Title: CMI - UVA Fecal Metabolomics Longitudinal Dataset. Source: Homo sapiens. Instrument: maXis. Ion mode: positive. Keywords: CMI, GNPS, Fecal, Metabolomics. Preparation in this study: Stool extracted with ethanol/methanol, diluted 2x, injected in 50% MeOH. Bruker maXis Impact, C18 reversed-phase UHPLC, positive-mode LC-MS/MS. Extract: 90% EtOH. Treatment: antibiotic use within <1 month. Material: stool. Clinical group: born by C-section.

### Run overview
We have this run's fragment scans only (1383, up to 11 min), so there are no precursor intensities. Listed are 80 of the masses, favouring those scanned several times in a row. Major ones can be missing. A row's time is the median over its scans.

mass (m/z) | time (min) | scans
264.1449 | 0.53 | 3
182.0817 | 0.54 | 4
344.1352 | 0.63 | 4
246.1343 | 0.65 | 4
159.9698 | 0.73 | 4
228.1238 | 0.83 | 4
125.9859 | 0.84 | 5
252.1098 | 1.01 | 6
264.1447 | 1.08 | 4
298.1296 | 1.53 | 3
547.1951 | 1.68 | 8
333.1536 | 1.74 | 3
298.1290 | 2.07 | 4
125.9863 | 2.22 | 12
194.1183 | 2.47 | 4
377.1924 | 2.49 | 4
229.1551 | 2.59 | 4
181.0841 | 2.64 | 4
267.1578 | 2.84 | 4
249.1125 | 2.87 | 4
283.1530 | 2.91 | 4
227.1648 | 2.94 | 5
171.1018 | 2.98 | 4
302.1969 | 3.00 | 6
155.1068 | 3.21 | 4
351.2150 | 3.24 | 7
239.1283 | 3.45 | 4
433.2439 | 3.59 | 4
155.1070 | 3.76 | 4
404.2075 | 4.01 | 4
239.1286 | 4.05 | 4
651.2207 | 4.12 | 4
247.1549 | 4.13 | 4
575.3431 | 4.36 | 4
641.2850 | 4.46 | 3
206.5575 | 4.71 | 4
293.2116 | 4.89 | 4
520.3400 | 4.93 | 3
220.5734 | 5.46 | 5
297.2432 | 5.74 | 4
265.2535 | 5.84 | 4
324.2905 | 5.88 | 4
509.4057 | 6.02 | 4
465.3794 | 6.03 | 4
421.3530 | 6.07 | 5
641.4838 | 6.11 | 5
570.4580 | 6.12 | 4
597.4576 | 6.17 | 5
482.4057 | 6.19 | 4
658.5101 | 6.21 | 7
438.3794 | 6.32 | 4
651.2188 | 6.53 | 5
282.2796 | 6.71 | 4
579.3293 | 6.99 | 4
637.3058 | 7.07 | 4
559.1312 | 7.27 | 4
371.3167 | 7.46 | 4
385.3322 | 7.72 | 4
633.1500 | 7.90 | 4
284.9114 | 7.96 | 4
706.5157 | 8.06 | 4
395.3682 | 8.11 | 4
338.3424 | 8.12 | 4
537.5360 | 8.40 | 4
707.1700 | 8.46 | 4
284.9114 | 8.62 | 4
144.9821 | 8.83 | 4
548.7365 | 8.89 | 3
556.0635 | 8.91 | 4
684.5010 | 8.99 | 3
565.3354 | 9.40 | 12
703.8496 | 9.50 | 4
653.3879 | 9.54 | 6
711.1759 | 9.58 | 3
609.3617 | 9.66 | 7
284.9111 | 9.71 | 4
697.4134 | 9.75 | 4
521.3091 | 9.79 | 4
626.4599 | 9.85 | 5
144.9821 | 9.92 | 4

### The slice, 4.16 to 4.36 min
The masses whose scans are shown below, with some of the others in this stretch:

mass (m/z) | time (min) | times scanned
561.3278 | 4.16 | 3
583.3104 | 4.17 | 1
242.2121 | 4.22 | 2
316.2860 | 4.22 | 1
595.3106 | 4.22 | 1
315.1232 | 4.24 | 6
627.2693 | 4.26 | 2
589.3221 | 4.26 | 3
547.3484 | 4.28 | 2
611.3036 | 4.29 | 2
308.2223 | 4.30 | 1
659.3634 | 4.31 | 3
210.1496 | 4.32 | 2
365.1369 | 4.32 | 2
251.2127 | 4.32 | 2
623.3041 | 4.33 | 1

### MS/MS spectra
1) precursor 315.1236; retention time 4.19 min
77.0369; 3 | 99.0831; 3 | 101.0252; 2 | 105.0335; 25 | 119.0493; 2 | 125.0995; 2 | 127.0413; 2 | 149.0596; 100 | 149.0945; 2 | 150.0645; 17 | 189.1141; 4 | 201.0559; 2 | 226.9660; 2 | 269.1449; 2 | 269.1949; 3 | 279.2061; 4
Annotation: [M+H]+ of C18H18O5; a weak lead is Diethylene glycol dibenzoate, O=C(OCCOCCOC(=O)c1ccccc1)c1ccccc1 or something close to it. A better scan would help confirm this.
Peaks: m/z 105.0335 C7H5O+; m/z 149.0596 C9H9O2+ loss of C9H10O3
Structure candidates for C18H18O5 [M+H]+, most likely first: Diethylene glycol dibenzoate, O=C(OCCOCCOC(=O)c1ccccc1)c1ccccc1 (46%); none of these (54%)

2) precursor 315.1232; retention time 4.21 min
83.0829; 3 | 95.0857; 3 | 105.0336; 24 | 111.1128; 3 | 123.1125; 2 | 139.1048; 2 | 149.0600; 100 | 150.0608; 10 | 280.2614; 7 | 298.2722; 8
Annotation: Likely Diethylene glycol dibenzoate, O=C(OCCOCCOC(=O)c1ccccc1)c1ccccc1 or a close isomer (C18H18O5, [M+H]+). A better scan would help confirm this.
Peaks: m/z 105.0336 C7H5O+; m/z 149.0600 C9H9O2+ loss of C9H10O3
Structure candidates for C18H18O5 [M+H]+, most likely first: Diethylene glycol dibenzoate, O=C(OCCOCCOC(=O)c1ccccc1)c1ccccc1 (47%); none of these (53%)

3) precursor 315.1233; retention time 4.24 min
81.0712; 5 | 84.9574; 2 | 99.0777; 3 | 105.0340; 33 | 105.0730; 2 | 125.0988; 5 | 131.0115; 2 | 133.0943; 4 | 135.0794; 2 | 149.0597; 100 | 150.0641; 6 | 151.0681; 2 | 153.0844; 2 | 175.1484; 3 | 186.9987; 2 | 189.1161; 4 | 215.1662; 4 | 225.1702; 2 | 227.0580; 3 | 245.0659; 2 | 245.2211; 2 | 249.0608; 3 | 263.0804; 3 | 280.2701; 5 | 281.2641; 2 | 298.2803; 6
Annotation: Likely Diethylene glycol dibenzoate, O=C(OCCOCCOC(=O)c1ccccc1)c1ccccc1 or a close isomer (C18H18O5, [M+H]+). A better scan would help confirm this.
Peaks: m/z 105.0340 C7H5O+; m/z 149.0597 C9H9O2+ loss of C9H10O3
Structure candidates for C18H18O5 [M+H]+, most likely first: Diethylene glycol dibenzoate, O=C(OCCOCCOC(=O)c1ccccc1)c1ccccc1 (47%); none of these (53%)

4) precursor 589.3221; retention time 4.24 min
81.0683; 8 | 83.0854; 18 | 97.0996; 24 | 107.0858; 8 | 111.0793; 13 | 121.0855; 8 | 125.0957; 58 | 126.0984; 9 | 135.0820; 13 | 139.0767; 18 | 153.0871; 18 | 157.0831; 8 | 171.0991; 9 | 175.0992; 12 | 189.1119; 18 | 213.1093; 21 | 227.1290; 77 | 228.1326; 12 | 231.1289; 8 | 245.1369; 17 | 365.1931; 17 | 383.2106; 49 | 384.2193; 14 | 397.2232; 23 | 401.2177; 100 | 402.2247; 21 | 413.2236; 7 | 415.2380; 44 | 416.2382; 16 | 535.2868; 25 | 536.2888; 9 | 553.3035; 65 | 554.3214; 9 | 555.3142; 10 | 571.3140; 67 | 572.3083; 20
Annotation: Ion formula probably C29H49O12+.
Peaks: m/z 83.0854 C6H11+; m/z 107.0858 C8H11+; m/z 111.0793 C7H11O+; m/z 121.0855 C5H13O3+; m/z 125.0957 C8H13O+; m/z 189.1119 C9H17O4+; m/z 227.1290 C12H19O4+; m/z 245.1369 C12H21O5+; m/z 365.1931 C20H29O6+; m/z 397.2232 C21H33O7+ loss of C8H16O5; m/z 401.2177 C20H33O8+ loss of C9H16O4; m/z 402.2247 C20H34O8+•; m/z 416.2382 C21H36O8+•; m/z 535.2868 C29H43O9+ loss of 3 H2O; m/z 553.3035 C29H45O10+ loss of 2 H2O; m/z 571.3140 C29H47O11+ loss of H2O

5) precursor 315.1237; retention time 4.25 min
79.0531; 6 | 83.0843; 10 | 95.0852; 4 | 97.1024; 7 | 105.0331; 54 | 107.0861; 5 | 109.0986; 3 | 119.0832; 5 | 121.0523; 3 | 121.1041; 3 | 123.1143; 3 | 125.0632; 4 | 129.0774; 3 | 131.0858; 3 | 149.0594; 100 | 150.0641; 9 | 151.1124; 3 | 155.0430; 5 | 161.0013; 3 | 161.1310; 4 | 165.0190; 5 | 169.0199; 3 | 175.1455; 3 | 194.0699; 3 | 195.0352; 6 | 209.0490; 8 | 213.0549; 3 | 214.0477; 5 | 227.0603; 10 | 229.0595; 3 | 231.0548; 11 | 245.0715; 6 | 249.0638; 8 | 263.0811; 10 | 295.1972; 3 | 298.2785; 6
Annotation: [M+H]+ of C18H18O5; best candidate, uncertain: Diethylene glycol dibenzoate, O=C(OCCOCCOC(=O)c1ccccc1)c1ccccc1.
Peaks: m/z 105.0331 C7H5O+; m/z 107.0861 C8H11+; m/z 149.0594 C9H9O2+ loss of C9H10O3; m/z 165.0190 C8H5O4+ loss of C10H14O
Structure candidates for C18H18O5 [M+H]+, most likely first: Diethylene glycol dibenzoate, O=C(OCCOCCOC(=O)c1ccccc1)c1ccccc1 (52%); none of these (48%)

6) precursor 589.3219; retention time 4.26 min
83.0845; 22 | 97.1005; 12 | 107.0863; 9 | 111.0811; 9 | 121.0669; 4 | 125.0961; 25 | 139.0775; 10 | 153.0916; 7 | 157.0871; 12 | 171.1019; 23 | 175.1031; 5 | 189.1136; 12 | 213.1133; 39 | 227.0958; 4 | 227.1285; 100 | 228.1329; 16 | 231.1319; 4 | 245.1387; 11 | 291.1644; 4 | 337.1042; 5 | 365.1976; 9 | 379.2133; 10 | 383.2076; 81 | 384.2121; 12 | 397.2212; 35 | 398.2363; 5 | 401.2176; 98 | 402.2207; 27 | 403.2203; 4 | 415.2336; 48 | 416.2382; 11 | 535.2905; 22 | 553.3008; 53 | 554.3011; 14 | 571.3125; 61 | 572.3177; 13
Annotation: Ion formula probably C29H49O12+.
Peaks: m/z 83.0845 C6H11+; m/z 97.1005 C7H13+; m/z 107.0863 C8H11+; m/z 111.0811 C7H11O+; m/z 125.0961 C8H13O+; m/z 153.0916 C9H13O2+; m/z 171.1019 C9H15O3+; m/z 213.1133 C11H17O4+; m/z 227.1285 C12H19O4+; m/z 245.1387 C12H21O5+; m/z 365.1976 C20H29O6+; m/z 379.2133 C21H31O6+; m/z 383.2076 C20H31O7+; m/z 397.2212 C21H33O7+ loss of C8H16O5; m/z 401.2176 C20H33O8+ loss of C9H16O4; m/z 415.2336 C21H35O8+ loss of C8H14O4; m/z 535.2905 C29H43O9+ loss of 3 H2O; m/z 553.3008 C29H45O10+ loss of 2 H2O; m/z 571.3125 C29H47O11+ loss of H2O

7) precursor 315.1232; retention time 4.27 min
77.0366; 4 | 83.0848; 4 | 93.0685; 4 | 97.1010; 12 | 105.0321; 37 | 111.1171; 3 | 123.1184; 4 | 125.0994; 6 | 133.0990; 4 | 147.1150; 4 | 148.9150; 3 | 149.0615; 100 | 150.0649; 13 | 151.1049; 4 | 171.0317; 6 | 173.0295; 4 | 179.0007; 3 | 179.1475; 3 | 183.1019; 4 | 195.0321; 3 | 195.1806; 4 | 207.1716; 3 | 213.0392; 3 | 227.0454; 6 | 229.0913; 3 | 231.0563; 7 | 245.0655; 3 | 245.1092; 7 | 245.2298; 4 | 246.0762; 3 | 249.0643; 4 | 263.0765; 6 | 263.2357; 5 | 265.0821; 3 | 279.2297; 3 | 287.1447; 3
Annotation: Composition C18H19O5+; not identified further. Some main peaks are unassigned, so the spectrum may be mixed.

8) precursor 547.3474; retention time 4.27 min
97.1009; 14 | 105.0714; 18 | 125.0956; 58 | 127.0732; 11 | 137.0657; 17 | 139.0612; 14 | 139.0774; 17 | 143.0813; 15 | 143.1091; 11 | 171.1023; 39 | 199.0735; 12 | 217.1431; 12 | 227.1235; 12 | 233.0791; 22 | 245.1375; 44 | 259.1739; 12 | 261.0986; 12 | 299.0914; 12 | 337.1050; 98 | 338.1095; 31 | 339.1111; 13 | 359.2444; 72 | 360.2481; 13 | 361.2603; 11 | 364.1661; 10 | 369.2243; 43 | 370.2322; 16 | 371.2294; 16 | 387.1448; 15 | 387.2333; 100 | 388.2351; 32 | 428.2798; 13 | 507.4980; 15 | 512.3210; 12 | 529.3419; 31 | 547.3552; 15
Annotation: Composition C28H51O10+; not identified further. A better scan would help confirm this.

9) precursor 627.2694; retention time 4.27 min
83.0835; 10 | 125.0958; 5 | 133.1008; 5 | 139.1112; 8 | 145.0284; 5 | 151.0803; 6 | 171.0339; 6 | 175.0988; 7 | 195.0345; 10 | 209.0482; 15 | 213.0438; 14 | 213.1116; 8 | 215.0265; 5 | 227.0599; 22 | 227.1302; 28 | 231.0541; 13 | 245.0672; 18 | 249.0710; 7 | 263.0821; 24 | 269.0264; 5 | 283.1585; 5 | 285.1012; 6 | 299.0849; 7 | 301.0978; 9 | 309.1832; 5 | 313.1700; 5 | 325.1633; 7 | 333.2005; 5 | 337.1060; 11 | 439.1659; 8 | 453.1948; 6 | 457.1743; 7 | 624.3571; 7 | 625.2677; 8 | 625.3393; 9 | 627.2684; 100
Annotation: Low-mass fragments fit 133.1008 C10H13+.

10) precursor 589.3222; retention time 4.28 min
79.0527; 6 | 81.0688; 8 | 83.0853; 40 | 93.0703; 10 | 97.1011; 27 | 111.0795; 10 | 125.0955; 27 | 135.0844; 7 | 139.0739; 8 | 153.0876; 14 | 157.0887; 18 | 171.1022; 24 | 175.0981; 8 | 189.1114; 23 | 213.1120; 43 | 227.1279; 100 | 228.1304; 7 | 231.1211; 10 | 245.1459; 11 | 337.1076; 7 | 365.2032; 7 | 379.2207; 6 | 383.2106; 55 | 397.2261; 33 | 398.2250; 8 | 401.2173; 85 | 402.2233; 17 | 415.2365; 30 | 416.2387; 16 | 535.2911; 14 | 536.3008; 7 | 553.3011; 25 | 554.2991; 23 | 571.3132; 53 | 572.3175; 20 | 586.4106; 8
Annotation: Ion formula probably C29H49O12+.
Peaks: m/z 81.0688 C6H9+; m/z 83.0853 C6H11+; m/z 93.0703 C7H9+; m/z 97.1011 C7H13+; m/z 111.0795 C7H11O+; m/z 125.0955 C8H13O+; m/z 171.1022 C9H15O3+; m/z 189.1114 C9H17O4+; m/z 213.1120 C11H17O4+; m/z 227.1279 C12H19O4+; m/z 231.1211 C11H19O5+; m/z 401.2173 C20H33O8+ loss of C9H16O4; m/z 416.2387 C21H36O8+•; m/z 535.2911 C29H43O9+ loss of 3 H2O; m/z 553.3011 C29H45O10+ loss of 2 H2O; m/z 571.3132 C29H47O11+ loss of H2O

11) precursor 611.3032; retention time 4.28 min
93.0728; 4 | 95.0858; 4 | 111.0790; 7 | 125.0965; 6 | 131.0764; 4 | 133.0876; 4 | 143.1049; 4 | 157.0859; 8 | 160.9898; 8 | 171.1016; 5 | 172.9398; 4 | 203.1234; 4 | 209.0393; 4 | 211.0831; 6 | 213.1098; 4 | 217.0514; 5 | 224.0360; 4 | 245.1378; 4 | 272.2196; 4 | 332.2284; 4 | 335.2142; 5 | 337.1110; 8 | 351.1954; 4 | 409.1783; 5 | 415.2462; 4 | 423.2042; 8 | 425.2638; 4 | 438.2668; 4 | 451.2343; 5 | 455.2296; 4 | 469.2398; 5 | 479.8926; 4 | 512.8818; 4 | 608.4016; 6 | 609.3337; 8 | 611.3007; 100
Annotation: Ion formula probably C29H48NaO12+. Another ion of the same compound would help confirm this.

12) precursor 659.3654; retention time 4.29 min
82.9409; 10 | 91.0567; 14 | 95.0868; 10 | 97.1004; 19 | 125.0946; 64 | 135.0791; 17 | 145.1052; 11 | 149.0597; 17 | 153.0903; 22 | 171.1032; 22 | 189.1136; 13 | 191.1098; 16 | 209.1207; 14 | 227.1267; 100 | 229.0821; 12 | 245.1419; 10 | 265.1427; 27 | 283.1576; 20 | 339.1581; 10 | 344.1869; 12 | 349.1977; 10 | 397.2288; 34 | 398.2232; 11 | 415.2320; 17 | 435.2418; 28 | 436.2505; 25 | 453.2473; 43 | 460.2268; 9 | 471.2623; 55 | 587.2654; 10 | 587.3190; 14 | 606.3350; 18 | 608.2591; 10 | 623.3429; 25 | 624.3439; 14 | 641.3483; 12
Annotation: Ion formula probably C33H55O13+. A better scan would help confirm this.

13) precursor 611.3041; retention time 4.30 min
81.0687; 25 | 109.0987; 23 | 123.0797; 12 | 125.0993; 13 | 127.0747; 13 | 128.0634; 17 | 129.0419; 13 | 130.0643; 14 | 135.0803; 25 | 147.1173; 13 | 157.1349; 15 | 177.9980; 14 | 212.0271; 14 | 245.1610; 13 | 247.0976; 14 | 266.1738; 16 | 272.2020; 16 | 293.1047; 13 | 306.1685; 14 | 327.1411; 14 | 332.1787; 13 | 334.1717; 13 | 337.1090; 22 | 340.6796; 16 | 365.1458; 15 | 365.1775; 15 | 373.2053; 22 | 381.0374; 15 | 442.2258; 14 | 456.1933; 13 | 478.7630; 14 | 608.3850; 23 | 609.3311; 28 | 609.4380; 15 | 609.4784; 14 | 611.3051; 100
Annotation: Ion formula probably C29H48NaO12+. Another ion of the same compound would help confirm this.

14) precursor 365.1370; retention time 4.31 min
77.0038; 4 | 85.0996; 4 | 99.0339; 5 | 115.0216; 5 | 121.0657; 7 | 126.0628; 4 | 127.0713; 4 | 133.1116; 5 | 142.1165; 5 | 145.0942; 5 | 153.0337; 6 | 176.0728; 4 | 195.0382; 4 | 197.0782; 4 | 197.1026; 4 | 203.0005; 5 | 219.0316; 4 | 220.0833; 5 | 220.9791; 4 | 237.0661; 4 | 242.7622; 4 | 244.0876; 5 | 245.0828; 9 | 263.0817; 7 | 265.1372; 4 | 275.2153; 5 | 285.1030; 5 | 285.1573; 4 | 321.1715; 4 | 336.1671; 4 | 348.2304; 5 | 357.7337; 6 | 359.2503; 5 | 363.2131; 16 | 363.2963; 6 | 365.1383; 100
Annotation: Ion formula probably C20H22NaO5+. A better scan would help confirm this.

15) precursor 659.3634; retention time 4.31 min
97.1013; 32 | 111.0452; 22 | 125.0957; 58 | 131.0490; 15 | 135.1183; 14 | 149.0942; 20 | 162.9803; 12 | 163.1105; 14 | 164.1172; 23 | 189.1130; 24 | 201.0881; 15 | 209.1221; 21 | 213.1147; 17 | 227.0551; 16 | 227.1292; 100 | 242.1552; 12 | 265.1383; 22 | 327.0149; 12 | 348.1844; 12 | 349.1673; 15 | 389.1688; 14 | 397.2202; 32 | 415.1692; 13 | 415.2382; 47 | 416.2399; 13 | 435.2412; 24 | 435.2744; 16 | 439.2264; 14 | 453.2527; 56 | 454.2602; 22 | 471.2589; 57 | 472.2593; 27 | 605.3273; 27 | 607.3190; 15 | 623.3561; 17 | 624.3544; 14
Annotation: Ion formula probably C33H55O13+. A better scan would help confirm this.

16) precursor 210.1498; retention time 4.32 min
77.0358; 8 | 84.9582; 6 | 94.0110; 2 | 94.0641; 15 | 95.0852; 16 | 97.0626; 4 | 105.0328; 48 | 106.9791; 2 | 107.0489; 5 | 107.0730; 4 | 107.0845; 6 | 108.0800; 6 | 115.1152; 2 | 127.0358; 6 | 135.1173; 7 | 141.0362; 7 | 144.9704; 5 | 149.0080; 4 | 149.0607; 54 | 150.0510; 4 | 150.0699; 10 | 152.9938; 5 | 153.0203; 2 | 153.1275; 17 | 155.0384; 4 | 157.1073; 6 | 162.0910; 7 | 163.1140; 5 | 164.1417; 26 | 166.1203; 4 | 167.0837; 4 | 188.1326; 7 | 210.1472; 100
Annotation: Ion formula probably C12H20NO2+.

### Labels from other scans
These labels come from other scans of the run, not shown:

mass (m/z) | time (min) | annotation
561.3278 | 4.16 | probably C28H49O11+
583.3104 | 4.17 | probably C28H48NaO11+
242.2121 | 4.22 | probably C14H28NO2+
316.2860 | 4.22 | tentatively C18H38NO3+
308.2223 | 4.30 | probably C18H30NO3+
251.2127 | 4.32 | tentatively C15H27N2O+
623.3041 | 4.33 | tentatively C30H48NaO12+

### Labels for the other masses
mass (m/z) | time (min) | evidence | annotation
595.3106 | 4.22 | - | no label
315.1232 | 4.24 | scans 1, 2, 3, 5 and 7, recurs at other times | likely Diethylene glycol dibenzoate or an isomer, C18H18O5 [M+H]+, usually a lab contaminant (perhaps background, or a peak's tail)
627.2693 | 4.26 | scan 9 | no label
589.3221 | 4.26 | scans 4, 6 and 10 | tentatively C29H49O12+
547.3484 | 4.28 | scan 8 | probably C28H51O10+
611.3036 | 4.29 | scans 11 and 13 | tentatively C29H48NaO12+
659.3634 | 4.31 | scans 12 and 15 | tentatively C33H55O13+
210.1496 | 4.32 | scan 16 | tentatively C12H20NO2+
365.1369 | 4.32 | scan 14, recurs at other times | tentatively C20H22NaO5+ (perhaps background, or a peak's tail)